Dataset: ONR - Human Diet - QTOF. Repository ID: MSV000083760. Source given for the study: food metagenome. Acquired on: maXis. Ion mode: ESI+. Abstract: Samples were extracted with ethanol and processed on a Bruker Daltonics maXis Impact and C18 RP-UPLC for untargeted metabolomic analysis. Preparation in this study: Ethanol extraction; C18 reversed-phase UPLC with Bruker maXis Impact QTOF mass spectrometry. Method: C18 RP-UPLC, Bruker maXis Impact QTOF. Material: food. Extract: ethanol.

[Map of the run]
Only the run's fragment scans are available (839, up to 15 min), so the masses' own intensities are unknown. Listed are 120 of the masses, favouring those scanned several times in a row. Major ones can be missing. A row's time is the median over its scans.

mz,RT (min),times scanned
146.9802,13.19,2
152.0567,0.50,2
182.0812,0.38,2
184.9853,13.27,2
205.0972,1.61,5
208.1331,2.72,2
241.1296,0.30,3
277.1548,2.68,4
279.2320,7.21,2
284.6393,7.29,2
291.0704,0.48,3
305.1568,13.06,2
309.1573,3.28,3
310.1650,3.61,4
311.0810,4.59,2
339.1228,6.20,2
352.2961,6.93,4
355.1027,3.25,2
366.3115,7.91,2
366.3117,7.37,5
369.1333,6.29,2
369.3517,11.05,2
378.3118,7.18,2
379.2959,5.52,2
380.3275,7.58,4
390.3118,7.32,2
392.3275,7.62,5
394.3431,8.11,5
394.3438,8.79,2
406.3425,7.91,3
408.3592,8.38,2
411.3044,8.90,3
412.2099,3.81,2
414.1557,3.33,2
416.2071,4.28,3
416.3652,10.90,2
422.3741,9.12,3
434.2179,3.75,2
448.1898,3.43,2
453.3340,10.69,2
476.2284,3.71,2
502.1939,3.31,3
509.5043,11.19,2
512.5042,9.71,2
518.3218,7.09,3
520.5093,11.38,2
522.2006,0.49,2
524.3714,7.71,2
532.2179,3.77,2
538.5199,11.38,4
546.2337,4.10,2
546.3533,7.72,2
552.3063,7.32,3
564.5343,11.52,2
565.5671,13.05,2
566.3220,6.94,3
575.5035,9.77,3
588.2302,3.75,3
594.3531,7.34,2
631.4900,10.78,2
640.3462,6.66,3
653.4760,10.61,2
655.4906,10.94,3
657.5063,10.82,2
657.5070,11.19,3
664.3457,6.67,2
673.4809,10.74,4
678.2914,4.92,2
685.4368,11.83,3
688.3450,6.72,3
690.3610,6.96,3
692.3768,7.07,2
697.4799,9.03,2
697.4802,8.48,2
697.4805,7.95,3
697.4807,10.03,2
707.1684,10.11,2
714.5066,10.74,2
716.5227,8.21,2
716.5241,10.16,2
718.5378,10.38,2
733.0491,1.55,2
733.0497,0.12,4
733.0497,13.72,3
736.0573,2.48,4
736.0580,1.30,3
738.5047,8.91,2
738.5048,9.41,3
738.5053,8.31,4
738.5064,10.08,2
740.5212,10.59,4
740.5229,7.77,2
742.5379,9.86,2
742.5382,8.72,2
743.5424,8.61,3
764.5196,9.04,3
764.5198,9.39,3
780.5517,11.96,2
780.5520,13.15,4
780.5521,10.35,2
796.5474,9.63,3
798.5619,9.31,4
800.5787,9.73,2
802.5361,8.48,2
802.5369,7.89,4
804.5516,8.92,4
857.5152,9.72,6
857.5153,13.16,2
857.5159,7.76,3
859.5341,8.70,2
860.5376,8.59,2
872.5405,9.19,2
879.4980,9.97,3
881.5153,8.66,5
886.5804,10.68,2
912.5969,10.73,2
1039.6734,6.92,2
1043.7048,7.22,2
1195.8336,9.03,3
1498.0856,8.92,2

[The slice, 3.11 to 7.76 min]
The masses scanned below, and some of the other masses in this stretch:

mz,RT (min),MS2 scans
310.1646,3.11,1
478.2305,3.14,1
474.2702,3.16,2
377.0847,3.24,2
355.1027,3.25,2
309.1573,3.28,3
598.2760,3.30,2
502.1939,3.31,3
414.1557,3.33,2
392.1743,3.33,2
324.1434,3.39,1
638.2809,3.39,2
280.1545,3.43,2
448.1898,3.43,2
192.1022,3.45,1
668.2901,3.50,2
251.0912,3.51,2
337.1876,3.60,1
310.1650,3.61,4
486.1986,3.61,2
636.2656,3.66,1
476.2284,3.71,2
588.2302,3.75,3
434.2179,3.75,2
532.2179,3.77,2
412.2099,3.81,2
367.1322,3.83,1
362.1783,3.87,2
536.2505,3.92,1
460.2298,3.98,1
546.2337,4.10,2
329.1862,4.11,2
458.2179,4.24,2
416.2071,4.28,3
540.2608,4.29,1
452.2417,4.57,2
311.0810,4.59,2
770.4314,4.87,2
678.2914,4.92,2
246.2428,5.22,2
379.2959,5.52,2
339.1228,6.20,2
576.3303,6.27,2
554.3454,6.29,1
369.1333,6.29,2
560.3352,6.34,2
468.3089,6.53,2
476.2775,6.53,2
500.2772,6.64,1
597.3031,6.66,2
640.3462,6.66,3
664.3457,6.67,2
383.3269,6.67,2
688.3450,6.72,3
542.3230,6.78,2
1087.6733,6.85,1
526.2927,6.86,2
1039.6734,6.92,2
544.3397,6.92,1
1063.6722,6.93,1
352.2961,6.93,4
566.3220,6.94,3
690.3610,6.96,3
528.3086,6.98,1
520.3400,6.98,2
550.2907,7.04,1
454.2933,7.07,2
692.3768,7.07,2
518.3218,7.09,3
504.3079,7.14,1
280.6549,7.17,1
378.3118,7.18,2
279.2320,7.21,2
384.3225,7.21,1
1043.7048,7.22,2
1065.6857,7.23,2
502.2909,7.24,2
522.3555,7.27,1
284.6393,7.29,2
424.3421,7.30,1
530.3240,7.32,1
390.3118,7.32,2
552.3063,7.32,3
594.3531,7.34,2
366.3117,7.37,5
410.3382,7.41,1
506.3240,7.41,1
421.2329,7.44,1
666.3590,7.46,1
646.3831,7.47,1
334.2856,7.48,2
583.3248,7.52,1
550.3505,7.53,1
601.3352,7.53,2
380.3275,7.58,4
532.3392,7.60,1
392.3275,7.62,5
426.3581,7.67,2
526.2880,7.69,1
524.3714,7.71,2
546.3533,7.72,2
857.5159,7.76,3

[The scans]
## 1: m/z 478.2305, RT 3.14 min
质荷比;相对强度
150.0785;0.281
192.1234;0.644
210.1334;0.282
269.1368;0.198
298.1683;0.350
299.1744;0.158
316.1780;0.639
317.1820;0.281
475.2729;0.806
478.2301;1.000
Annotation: Mass differences fit C6H10O5 to 316.1780, C6H12O6 to 298.1683.

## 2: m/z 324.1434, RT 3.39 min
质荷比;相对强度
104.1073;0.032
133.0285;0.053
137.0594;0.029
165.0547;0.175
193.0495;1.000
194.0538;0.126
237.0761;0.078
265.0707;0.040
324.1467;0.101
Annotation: Best ion formula, uncertain: C16H22NO6+. Confidence 0.53.
Assigned peaks:
- 133.0285 C8H5O2+ (loss of C8H17NO4)
- 165.0547 C9H9O3+ (loss of C7H13NO3)
- 193.0495 C10H9O4+ (loss of C6H13NO2)
- 237.0761 C12H13O5+ (loss of C4H9NO)
- 265.0707 C13H13O6+ (loss of C3H9N)
- 324.1467 C16H22NO6+ (precursor)

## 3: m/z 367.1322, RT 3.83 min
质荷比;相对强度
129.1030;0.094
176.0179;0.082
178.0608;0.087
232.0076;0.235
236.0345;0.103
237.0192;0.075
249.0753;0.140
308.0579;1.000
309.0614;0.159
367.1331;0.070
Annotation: Mass differences fit C3H9N to 308.0579. Formula candidates: C20H20ClN4O+ 0.08.

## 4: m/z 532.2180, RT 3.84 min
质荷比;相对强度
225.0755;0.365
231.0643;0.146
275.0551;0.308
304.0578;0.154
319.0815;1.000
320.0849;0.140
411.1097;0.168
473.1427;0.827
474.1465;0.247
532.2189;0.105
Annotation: C27H34NO10+; most likely C27H34NO10 as [M]+. No structure assigned. Confidence 0.79.
Assigned peaks:
- 225.0755 C11H13O5+
- 275.0551 C14H11O6+
- 304.0578 C15H12O7+•
- 319.0815 C16H15O7+
- 532.2189 C27H34NO10+ (precursor)
Structure candidates for C27H34NO10 [M]+, most likely first:
- COc1cc(C2c3c(cc(OC)c(O)c3OC)C=C(C(=O)O)C2C(=O)OCC[N+](C)(C)C)cc(OC)c1O (in silico) (0.12)
- not listed (0.88)

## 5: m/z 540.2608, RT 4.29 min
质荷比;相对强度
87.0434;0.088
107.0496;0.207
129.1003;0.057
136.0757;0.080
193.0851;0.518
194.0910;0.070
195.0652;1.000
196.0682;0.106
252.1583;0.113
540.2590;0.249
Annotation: Fragments with one fitting formula: 136.0757 C8H10NO+, 107.0496 C7H7O+.

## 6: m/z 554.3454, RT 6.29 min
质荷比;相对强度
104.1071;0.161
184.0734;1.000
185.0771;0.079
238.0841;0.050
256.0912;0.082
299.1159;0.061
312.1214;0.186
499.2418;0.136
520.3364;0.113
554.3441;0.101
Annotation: C26H53NO9P+; most likely C26H52NO9P as [M+H]+. No structure assigned. Confidence 0.96. Likely class: Glycerophospholipids.
Assigned peaks:
- 104.1071 C5H14NO+
- 238.0841 C8H17NO5P+
- 312.1214 C11H23NO7P+
- 554.3441 C26H53NO9P+ (precursor)
Structure candidates for C26H52NO9P [M+H]+, most likely first:
- CC(=O)OC(COCCCCCCCCCCCCCCCC(=O)O)COP(=O)([O-])OCC[N+](C)(C)C (0.24)
- CCCCCCCCC1OC1CCCCCCCC(=O)OCC(COP(=O)([O-])OCC[N+](C)(C)C)OO (in silico) (0.05)
- not listed (0.71)

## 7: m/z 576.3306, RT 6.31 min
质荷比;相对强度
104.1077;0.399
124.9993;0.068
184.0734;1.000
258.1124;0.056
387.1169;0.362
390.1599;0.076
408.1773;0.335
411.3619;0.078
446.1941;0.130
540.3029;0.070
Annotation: C28H51NO9P+; most likely C28H50NO9P as [M+H]+. No structure assigned. Confidence 0.70. Likely class: Glycerophospholipids.
Assigned peaks:
- 104.1077 C5H14NO+
- 124.9993 C2H6O4P+
- 258.1124 C15H16NO3+
- 408.1773 C17H31NO8P+ (loss of C11H20O)
- 446.1941 C20H33NO8P+ (loss of C8H18O)

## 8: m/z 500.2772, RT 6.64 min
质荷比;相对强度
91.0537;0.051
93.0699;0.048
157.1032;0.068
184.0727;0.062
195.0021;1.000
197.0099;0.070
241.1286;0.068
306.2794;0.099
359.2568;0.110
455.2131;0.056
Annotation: Best ion formula, uncertain: C23H44NNaO7P+. Confidence 0.73. Likely class: Glycerophospholipids.
Assigned peaks:
- 91.0537 C7H7+
- 93.0699 C7H9+
- 195.0021 C3H9NaO6P+
- 306.2794 C20H36NO+ (loss of C3H8NaO6P)
- 359.2568 C21H36NaO3+ (loss of C2H8NO4P)

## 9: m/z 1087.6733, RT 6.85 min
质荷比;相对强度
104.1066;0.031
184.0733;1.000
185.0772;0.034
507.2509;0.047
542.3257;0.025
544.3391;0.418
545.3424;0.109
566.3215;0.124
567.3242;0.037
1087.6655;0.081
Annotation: Ion formula C56H101N2O14P2+; adduct and structure open. Confidence 0.95. Likely class: Glycerophospholipids.

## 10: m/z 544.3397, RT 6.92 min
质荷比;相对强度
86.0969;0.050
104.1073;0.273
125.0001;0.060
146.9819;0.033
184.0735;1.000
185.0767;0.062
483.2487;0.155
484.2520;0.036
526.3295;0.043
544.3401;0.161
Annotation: Probably LPC 20:4, C28H50NO7P, as [M+H]+. Confidence 0.88.
Assigned peaks:
- 86.0969 C5H12N+
- 104.1073 C5H14NO+
- 125.0001 C2H6O4P+
- 526.3295 C28H49NO6P+ (loss of H2O)
- 544.3401 C28H51NO7P+ (precursor)

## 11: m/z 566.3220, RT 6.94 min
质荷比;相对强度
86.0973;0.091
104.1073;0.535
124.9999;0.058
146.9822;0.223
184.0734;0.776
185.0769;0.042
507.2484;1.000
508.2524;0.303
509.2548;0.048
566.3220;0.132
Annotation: Appears at about the same time as scan 10, and the two masses fit one molecule, C28H50NO7P, as [M+H]+ there and [M+Na]+ here. A weak lead: LPC 20:4, C28H50NO7P, [M+Na]+. Confidence 0.58.
Assigned peaks:
- 86.0973 C5H12N+
- 104.1073 C5H14NO+
- 146.9822 C2H5NaO4P+
- 507.2484 C25H41NaO7P+ (loss of C3H9N)
- 566.3220 C28H50NNaO7P+ (precursor)

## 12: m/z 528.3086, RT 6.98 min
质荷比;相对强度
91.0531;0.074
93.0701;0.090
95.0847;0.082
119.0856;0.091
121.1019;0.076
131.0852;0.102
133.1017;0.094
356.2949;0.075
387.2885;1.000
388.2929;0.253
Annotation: LPE 22:5, C27H46NO7P, [M+H]+; lysophosphatidylethanolamine by its class-specific fragments. The chain is known only by its carbons and double bonds.
Assigned peaks:
- 93.0701 C7H9+
- 95.0847 C7H11+
- 119.0856 C9H11+
- 121.1019 C9H13+
- 131.0852 C10H11+
- 133.1017 C10H13+
- 356.2949 C24H38NO+ (loss of C3H9O6P)
- 387.2885 C25H39O3+ (loss of C2H8NO4P)

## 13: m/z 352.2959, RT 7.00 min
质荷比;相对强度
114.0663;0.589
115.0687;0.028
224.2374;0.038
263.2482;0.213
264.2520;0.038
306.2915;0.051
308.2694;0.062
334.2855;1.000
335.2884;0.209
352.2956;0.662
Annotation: C20H38N3O2+; most likely C20H37N3O2 as [M+H]+. No structure assigned. Confidence 0.82.
Assigned peaks:
- 114.0663 C4H8N3O+
- 263.2482 C17H31N2+ (loss of C3H7NO2)
- 306.2915 C19H36N3+ (loss of CH2O2)
- 308.2694 C18H34N3O+ (loss of C2H4O)
- 334.2855 C20H36N3O+ (loss of H2O)
- 352.2956 C20H38N3O2+ (precursor)

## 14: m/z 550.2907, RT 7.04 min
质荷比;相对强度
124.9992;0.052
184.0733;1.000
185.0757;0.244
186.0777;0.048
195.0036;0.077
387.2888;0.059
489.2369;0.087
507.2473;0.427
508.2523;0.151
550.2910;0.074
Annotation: Appears at about the same time as scan 12, and the two masses fit one molecule, C27H46NO7P, as [M+H]+ there and [M+Na]+ here. So this ion is probably C27H46NNaO7P+.
Assigned peaks:
- 195.0036 C3H9NaO6P+
- 387.2888 C25H39O3+ (loss of C2H7NNaO4P)
- 489.2369 C25H39NaO6P+ (loss of C2H7NO)
- 507.2473 C25H41NaO7P+ (loss of C2H5N)
- 550.2910 C27H46NNaO7P+ (precursor)

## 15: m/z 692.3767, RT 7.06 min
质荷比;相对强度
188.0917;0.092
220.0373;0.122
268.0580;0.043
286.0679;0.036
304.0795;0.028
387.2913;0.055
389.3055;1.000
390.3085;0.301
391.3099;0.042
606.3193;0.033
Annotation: C33H59NO12P+; most likely C33H58NO12P as [M+H]+. No structure assigned. Confidence 0.77. Likely class: Glycerophospholipids.
Assigned peaks:
- 188.0917 C8H14NO4+
- 220.0373 C7H11NO5P+
- 268.0580 C8H15NO7P+
- 389.3055 C25H41O3+
Structure candidates for C33H58NO12P [M+H]+, most likely first:
- CCCCCC=CCC=CCC=CCC=CCCCCCC(=O)OC(CO)COP(=O)(O)OCCNCC1(O)OCC(O)C(O)C1O (in silico) (0.11)
- CCCCCC=CCC=CCC=CCC=CCCCCCC(=O)OCC(O)COP(=O)(O)OCCNCC1(O)OCC(O)C(O)C1O (in silico) (0.03)
- not listed (0.86)

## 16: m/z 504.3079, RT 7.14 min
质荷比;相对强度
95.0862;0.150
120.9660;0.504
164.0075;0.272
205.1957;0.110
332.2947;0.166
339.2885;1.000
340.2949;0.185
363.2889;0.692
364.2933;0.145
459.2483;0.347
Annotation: Best ion formula, uncertain: C25H47NO7P+. Confidence 0.66.
Assigned peaks:
- 95.0862 C7H11+
- 205.1957 C15H25+
- 332.2947 C22H38NO+ (loss of C3H9O6P)
- 339.2885 C21H39O3+ (loss of C4H8NO4P)
- 363.2889 C23H39O3+ (loss of C2H8NO4P)

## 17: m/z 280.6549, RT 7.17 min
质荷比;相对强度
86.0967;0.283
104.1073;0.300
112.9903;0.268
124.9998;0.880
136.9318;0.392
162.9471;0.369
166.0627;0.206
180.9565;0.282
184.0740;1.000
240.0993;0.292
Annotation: Likely inorganic or metal-containing ion. A better scan would help confirm this. Confidence 0.78.

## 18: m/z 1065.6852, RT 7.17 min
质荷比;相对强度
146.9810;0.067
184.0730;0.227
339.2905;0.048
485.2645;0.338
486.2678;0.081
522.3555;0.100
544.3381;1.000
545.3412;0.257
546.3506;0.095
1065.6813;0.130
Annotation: Ion formula C52H104N2NaO14P2+; adduct and structure open. Some main peaks are unassigned, so the spectrum may be mixed.

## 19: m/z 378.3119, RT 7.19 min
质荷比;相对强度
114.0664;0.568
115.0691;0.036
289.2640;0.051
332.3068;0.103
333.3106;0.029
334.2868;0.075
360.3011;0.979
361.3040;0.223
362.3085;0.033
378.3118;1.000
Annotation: Ion formula C22H40N3O2+; adduct and structure open. Confidence 0.97.
Assigned peaks:
- 114.0664 C4H8N3O+
- 289.2640 C19H33N2+ (loss of C3H7NO2)
- 332.3068 C21H38N3+ (loss of CH2O2)
- 360.3011 C22H38N3O+ (loss of H2O)
- 378.3118 C22H40N3O2+ (precursor)

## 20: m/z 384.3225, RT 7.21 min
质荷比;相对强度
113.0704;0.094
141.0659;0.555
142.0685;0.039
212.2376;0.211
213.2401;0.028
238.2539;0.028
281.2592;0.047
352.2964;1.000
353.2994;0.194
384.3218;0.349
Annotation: Best ion formula, uncertain: C21H42N3O3+. This ion alone may not settle the call. Confidence 0.90.
Assigned peaks:
- 113.0704 C5H9N2O+
- 141.0659 C6H9N2O2+
- 212.2376 C14H30N+ (loss of C7H12N2O3)
- 281.2592 C17H33N2O+ (loss of C4H9NO2)
- 352.2964 C20H38N3O2+ (loss of CH4O)
- 384.3218 C21H42N3O3+ (precursor)

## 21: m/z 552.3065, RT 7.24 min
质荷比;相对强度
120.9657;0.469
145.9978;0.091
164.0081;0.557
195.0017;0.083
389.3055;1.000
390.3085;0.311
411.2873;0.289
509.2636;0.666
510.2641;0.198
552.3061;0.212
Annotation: Ion formula C27H48NNaO7P+; adduct and structure open. Confidence 0.99. Likely class: Glycerophospholipids.
Assigned peaks:
- 145.9978 C2H6NNaO3P+
- 164.0081 C2H8NNaO4P+
- 389.3055 C25H41O3+ (loss of C2H7NNaO4P)
- 509.2636 C25H43NaO7P+ (loss of C2H5N)
- 552.3061 C27H48NNaO7P+ (precursor)

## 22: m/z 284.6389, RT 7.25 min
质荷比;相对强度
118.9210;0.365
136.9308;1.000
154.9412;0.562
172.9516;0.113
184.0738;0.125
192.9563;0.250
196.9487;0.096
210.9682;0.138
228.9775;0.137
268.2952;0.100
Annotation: Likely inorganic or metal-containing ion. Confidence 0.80.

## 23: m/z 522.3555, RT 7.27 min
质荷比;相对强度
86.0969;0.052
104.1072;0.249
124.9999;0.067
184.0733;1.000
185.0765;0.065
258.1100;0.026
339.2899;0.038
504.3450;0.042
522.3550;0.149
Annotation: Lipid: LPC 18:1 (C26H52NO7P, [M+H]+).
Assigned peaks:
- 86.0969 C5H12N+
- 104.1072 C5H14NO+
- 124.9999 C2H6O4P+
- 504.3450 C26H51NO6P+ (loss of H2O)
- 522.3550 C26H53NO7P+ (precursor)

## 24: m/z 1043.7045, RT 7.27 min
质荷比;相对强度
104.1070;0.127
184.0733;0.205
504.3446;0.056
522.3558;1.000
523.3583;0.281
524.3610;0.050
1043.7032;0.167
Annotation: Comes out with scan 23, and the two masses fit one molecule, C26H52NO7P, as [M+H]+ there and [2M+H]+ here. That would make the ion C52H105N2O14P2+.

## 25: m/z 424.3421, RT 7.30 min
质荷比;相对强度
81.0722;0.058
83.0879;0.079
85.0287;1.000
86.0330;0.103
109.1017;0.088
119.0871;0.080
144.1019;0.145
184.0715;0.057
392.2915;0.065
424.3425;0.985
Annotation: Ion formula C25H46NO4+; adduct and structure open. Confidence 0.98. Likely class: Fatty Acyls. A better scan would help confirm this.
Assigned peaks:
- 85.0287 C4H5O2+
- 109.1017 C8H13+
- 144.1019 C7H14NO2+
- 424.3425 C25H46NO4+ (precursor)

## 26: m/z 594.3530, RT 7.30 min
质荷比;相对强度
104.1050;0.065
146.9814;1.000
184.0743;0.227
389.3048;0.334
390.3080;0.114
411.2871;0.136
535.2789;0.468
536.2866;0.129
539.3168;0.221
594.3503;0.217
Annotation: C30H54NNaO7P+; most likely C30H54NO7P as [M+Na]+. No structure assigned. Confidence 0.96. Likely class: Glycerophospholipids.
Assigned peaks:
- 146.9814 C2H5NaO4P+
- 389.3048 C25H41O3+
- 535.2789 C27H45NaO7P+ (loss of C3H9N)
- 536.2866 C27H46NaO7P+•
- 594.3503 C30H54NNaO7P+ (precursor)

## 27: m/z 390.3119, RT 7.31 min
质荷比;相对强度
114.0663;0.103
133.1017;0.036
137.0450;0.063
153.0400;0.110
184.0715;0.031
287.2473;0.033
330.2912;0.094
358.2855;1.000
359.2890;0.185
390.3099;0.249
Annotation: Best ion formula, uncertain: C23H40N3O2+. Confidence 0.67.
Assigned peaks:
- 114.0663 C4H8N3O+
- 330.2912 C21H36N3+ (loss of C2H4O2)
- 358.2855 C22H36N3O+ (loss of CH4O)
- 390.3099 C23H40N3O2+ (precursor)
Structure candidates for C23H39N3O2 [M+H]+, most likely first:
- CCCCCCCC1CC2CCC3=C(C(=O)OC)C(CCCCC)N=C(N1)N32 (0.39)
- CCCCCCC=CCC1CCC2=C(C(=O)OC)C(CCCCC)N=C(N)N21 (0.08)
- not listed (0.53)

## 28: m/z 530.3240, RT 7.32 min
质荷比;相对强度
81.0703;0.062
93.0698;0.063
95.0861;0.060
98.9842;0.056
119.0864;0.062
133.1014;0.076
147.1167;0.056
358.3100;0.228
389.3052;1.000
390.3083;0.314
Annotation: LPE 22:4, C27H48NO7P, [M+H]+; lysophosphatidylethanolamine by its class-specific fragments.
Assigned peaks:
- 81.0703 C6H9+
- 93.0698 C7H9+
- 95.0861 C7H11+
- 98.9842 H4O4P+
- 119.0864 C9H11+
- 133.1014 C10H13+
- 147.1167 C11H15+
- 358.3100 C24H40NO+ (loss of C3H9O6P)
- 389.3052 C25H41O3+ (loss of C2H8NO4P)

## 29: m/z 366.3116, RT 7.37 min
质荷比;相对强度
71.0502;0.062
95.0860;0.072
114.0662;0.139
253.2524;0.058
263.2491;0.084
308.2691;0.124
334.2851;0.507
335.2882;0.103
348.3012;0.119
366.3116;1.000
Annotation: Best ion formula, uncertain: C21H40N3O2+. Confidence 0.87.
Assigned peaks:
- 71.0502 C4H7O+
- 95.0860 C7H11+
- 114.0662 C4H8N3O+
- 253.2524 C17H33O+ (loss of C4H7N3O)
- 263.2491 C17H31N2+ (loss of C4H9NO2)
- 308.2691 C18H34N3O+ (loss of C3H6O)
- 334.2851 C20H36N3O+ (loss of CH4O)
- 348.3012 C21H38N3O+ (loss of H2O)
- 366.3116 C21H40N3O2+ (precursor)

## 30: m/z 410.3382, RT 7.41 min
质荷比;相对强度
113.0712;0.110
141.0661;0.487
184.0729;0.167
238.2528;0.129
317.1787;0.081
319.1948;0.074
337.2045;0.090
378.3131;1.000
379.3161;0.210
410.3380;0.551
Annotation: Mass differences fit CH4O to 378.3131. Fragments with one fitting formula: 141.0661 C6H9N2O2+, 113.0712 C5H9N2O+.

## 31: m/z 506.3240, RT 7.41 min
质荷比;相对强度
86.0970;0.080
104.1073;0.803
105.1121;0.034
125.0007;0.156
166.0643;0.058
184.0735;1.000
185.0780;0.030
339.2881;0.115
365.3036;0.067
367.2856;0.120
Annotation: Ion formula C25H49NO7P+; adduct and structure open. Confidence 0.99. Likely class: Glycerophospholipids.
Assigned peaks:
- 86.0970 C5H12N+
- 104.1073 C5H14NO+
- 125.0007 C2H6O4P+
- 166.0643 C12H8N+
- 367.2856 C22H39O4+ (loss of C3H10NO3P)

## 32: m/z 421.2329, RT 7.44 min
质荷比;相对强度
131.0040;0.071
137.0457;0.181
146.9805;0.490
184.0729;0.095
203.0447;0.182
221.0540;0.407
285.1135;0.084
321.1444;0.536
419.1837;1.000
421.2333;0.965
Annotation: Ion formula C18H39NaO7P+; adduct and structure open.

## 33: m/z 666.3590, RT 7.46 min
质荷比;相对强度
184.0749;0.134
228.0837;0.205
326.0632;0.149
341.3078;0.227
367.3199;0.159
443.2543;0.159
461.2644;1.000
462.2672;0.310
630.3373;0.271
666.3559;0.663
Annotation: C29H58NNaO12P+; most likely C29H58NO12P as [M+Na]+. No structure assigned. Confidence 0.96. Likely class: Glycerophospholipids.
Assigned peaks:
- 228.0837 C8H15NNaO5+
- 341.3078 C24H39N+•
- 367.3199 C23H43O3+
- 443.2543 C21H41NaO6P+
- 461.2644 C21H43NaO7P+
- 666.3559 C29H58NNaO12P+ (precursor)
Structure candidates for C29H58NO12P [M+Na]+, most likely first:
- CCCCCCCCCCCCCCCCCC(=O)OCC(O)COP(=O)(O)OCCNCC1(O)OCC(O)C(O)C1O (0.11)
- CCCCCCCCCCCCCCCCCC(=O)OCC(O)COP(=O)(O)OCCNC1OC(CO)C(O)C(O)C1O (in silico) (0.05)
- CCCCCCCCCCCCCCCCCC(=O)OC(CO)COP(=O)(O)OCCNCC1(O)OCC(O)C(O)C1O (0.04)
- not listed (0.80)

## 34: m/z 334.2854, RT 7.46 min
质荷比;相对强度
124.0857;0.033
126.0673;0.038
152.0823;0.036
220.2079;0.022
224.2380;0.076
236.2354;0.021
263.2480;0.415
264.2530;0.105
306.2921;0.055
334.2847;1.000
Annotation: Fragments with one fitting formula: 152.0823 C7H10N3O+. Formula candidates: C20H36N3O+ 0.18.

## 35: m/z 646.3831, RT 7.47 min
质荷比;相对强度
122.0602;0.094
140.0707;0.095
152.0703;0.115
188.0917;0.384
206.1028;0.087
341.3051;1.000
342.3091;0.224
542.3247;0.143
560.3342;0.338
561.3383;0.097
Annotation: Fragments with one fitting formula: 152.0703 C8H10NO2+, 140.0707 C7H10NO2+, 122.0602 C7H8NO+.

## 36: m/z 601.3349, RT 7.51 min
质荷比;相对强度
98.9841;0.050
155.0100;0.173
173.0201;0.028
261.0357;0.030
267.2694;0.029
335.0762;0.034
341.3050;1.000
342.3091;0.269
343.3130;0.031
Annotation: Probably LPI 18:0, C27H53O12P, as [M+H]+. Confidence 0.78.
Assigned peaks:
- 98.9841 H4O4P+
- 155.0100 C3H8O5P+
- 341.3050 C21H41O3+

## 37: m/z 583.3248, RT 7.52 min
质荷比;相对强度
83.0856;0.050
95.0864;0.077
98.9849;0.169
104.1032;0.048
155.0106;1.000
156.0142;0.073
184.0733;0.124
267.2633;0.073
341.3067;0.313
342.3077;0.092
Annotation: Appears at about the same time as scan 36, and together they fit one molecule, C27H53O12P, as [M+H]+ there and [M+H-H2O]+ here. Probably LPI 18:0, C27H53O12P, as [M+H-H2O]+. Confidence 0.75.
Assigned peaks:
- 83.0856 C6H11+
- 95.0864 C7H11+
- 98.9849 H4O4P+
- 155.0106 C3H8O5P+

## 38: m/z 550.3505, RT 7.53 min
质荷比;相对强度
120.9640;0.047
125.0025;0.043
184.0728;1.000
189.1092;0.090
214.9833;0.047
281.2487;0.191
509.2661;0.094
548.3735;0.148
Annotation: C27H53NO8P+; most likely C27H52NO8P as [M+H]+. No structure assigned. Confidence 0.86. Likely class: Glycerophospholipids.
Assigned peaks:
- 281.2487 C18H33O2+

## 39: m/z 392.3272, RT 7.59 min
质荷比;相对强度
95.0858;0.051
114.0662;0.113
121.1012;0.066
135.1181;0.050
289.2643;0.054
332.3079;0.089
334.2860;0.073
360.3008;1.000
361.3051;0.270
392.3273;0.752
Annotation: Mass differences fit CH4O to 360.3008. Fragments with one fitting formula: 121.1012 C9H13+, 114.0662 C4H8N3O+, 95.0858 C7H11+. Formula candidates: C23H42N3O2+ 0.44.

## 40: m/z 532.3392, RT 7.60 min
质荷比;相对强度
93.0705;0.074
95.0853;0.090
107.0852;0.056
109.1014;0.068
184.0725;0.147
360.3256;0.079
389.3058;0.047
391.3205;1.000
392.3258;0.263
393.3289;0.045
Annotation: Ion formula C27H51NO7P+; adduct and structure open. Confidence 0.99. Likely class: Glycerophospholipids.
Assigned peaks:
- 93.0705 C7H9+
- 95.0853 C7H11+
- 107.0852 C8H11+
- 109.1014 C8H13+
- 360.3256 C24H42NO+ (loss of C3H9O6P)
- 389.3058 C25H41O3+
- 391.3205 C25H43O3+ (loss of C2H8NO4P)

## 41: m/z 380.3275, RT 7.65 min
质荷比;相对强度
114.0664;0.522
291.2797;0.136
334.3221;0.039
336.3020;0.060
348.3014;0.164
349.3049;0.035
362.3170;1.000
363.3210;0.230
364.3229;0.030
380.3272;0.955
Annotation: Ion formula C22H42N3O2+; adduct and structure open. Confidence 0.99.
Assigned peaks:
- 114.0664 C4H8N3O+
- 291.2797 C19H35N2+ (loss of C3H7NO2)
- 336.3020 C20H38N3O+ (loss of C2H4O)
- 348.3014 C21H38N3O+ (loss of CH4O)
- 362.3170 C22H40N3O+ (loss of H2O)
- 380.3272 C22H42N3O2+ (precursor)

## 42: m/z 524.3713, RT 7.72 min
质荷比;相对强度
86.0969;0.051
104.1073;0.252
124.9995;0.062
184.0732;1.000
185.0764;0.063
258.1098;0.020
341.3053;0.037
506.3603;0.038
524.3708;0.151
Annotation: Level 3: LPC 18:0 | C26H54NO7P | [M+H]+.
Assigned peaks:
- 86.0969 C5H12N+
- 104.1073 C5H14NO+
- 124.9995 C2H6O4P+
- 524.3708 C26H55NO7P+ (precursor)

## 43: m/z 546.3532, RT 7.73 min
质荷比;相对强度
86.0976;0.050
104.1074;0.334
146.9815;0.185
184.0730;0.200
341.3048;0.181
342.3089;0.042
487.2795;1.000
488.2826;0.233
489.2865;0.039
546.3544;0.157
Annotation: Elutes with scan 42, and the two masses fit one molecule, C26H54NO7P, as [M+H]+ there and [M+Na]+ here. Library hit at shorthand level: LPC 18:0 | C26H54NO7P | [M+Na]+. Class: lysophosphatidylcholine.
Assigned peaks:
- 104.1074 C5H14NO+
- 146.9815 C2H5NaO4P+
- 341.3048 C21H41O3+
- 487.2795 C23H45NaO7P+ (loss of C3H9N)
- 546.3544 C26H54NNaO7P+ (precursor)

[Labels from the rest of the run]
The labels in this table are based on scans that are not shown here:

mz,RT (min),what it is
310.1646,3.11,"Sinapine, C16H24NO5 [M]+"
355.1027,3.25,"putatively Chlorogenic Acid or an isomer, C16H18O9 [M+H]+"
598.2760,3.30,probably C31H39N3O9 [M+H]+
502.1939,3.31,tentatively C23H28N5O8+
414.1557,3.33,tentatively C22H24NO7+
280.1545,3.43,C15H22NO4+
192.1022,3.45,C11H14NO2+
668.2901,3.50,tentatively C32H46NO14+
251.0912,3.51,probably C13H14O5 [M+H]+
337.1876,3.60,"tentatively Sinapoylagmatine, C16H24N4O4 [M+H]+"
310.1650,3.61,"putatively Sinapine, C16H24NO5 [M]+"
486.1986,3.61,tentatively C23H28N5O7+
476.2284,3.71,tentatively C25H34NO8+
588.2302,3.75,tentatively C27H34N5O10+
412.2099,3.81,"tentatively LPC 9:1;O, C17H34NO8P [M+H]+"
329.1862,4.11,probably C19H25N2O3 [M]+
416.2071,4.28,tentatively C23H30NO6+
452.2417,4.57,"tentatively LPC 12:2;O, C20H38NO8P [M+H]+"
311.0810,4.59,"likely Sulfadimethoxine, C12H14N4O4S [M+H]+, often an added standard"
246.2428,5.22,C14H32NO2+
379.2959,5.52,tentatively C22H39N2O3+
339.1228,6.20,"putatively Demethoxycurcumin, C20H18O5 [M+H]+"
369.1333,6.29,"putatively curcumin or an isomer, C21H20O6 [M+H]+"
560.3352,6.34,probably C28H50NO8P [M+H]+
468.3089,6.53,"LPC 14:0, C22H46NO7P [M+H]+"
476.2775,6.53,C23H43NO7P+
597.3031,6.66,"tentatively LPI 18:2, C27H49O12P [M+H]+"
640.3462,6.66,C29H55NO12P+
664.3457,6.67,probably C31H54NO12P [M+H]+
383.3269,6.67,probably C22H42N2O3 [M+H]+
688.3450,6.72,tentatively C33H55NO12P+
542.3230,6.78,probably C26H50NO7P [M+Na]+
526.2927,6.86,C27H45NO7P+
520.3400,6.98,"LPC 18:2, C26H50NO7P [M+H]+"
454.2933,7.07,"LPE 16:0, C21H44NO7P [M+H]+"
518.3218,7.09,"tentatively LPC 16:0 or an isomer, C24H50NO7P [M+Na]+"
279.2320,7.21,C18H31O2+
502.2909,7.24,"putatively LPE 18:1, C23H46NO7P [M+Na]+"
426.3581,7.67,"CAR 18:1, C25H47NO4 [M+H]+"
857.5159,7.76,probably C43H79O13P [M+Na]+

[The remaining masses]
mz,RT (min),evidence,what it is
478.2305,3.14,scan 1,unknown
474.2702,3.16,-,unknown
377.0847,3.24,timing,probably [M+Na]+ of the molecule that gives 355.1027 (putatively Chlorogenic Acid or an isomer)
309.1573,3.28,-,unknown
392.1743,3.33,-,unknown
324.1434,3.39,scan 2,tentatively C16H22NO6+
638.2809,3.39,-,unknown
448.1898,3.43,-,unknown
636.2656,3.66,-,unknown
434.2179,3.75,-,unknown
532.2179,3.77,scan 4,probably C27H34NO10 [M]+
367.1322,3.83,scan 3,unknown
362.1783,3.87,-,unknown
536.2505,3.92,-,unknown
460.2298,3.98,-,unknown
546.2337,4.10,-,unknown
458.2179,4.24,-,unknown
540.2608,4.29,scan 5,unknown
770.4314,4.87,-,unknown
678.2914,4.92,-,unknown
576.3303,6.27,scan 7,probably C28H50NO9P [M+H]+
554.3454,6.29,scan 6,probably C26H52NO9P [M+H]+
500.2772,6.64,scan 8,tentatively C23H44NNaO7P+
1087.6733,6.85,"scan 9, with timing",probably [2M+H]+ of the molecule that gives 544.3397 (likely LPC 20:4)
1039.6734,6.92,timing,probably [2M+H]+ of the molecule that gives 520.3400 (LPC 18:2)
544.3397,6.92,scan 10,"likely LPC 20:4, C28H50NO7P [M+H]+"
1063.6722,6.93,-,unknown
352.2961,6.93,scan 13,probably C20H37N3O2 [M+H]+
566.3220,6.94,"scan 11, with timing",probably [M+Na]+ of the molecule that gives 544.3397 (likely LPC 20:4)
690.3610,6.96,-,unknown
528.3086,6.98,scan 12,"LPE 22:5, C27H46NO7P [M+H]+"
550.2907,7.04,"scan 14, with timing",probably [M+Na]+ of the molecule that gives 528.3086 (LPE 22:5)
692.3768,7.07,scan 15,probably C33H58NO12P [M+H]+
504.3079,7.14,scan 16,tentatively C25H47NO7P+
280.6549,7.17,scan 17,probably an inorganic or metal-containing ion
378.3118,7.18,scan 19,C22H40N3O2+
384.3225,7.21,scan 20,tentatively C21H42N3O3+
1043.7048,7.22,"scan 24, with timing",probably [2M+H]+ of the molecule that gives 522.3555 (LPC 18:1)
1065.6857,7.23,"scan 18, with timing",probably [2M+Na]+ of the molecule that gives 522.3555 (LPC 18:1)
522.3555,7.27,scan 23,"LPC 18:1, C26H52NO7P [M+H]+"
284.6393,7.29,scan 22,probably an inorganic or metal-containing ion
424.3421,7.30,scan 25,probably C25H46NO4+
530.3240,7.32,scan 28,"LPE 22:4, C27H48NO7P [M+H]+"
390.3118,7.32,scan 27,tentatively C23H40N3O2+
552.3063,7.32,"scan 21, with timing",probably [M+Na]+ of the molecule that gives 530.3240 (LPE 22:4)
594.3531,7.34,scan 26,probably C30H54NO7P [M+Na]+
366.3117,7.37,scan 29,tentatively C21H40N3O2+
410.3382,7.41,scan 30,unknown
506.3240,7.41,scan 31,C25H49NO7P+
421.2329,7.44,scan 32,probably C18H39NaO7P+
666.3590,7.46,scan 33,probably C29H58NO12P [M+Na]+
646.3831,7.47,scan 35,unknown
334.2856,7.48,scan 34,unknown
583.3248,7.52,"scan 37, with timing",probably [M+H-H2O]+ of the molecule that gives 601.3352 (likely LPI 18:0)
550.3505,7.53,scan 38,probably C27H52NO8P [M+H]+
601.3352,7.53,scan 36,"likely LPI 18:0, C27H53O12P [M+H]+"
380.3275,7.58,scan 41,C22H42N3O2+
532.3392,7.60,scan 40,C27H51NO7P+
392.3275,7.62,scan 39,unknown
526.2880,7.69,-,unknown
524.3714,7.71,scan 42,"LPC 18:0, C26H54NO7P [M+H]+"
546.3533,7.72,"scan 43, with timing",probably [M+Na]+ of the molecule that gives 524.3714 (LPC 18:0)

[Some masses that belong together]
- At 3.25 min, 2 masses probably come from one molecule, putatively Chlorogenic Acid or an isomer (C16H18O9): 355.1027 [M+H]+ and 377.0847 [M+Na]+.
- At 6.92 min, 3 masses probably come from one molecule, likely LPC 20:4 (C28H50NO7P): 544.3397 [M+H]+, 566.3220 [M+Na]+ and 1087.6733 [2M+H]+.
- At 6.98 min, 2 masses probably come from one molecule, LPE 22:5 (C27H46NO7P): 528.3086 [M+H]+ and 550.2907 [M+Na]+.
- At 6.98 min, 2 masses probably come from one molecule, LPC 18:2 (C26H50NO7P): 520.3400 [M+H]+ and 1039.6734 [2M+H]+.
- At 7.27 min, 3 masses probably come from one molecule, LPC 18:1 (C26H52NO7P): 522.3555 [M+H]+, 1043.7048 [2M+H]+ and 1065.6857 [2M+Na]+.
- At 7.32 min, 2 masses probably come from one molecule, LPE 22:4 (C27H48NO7P): 530.3240 [M+H]+ and 552.3063 [M+Na]+.
- At 7.53 min, 2 masses probably come from one molecule, likely LPI 18:0 (C27H53O12P): 601.3352 [M+H]+ and 583.3248 [M+H-H2O]+.
- At 7.71 min, 2 masses probably come from one molecule, LPC 18:0 (C26H54NO7P): 524.3714 [M+H]+ and 546.3533 [M+Na]+.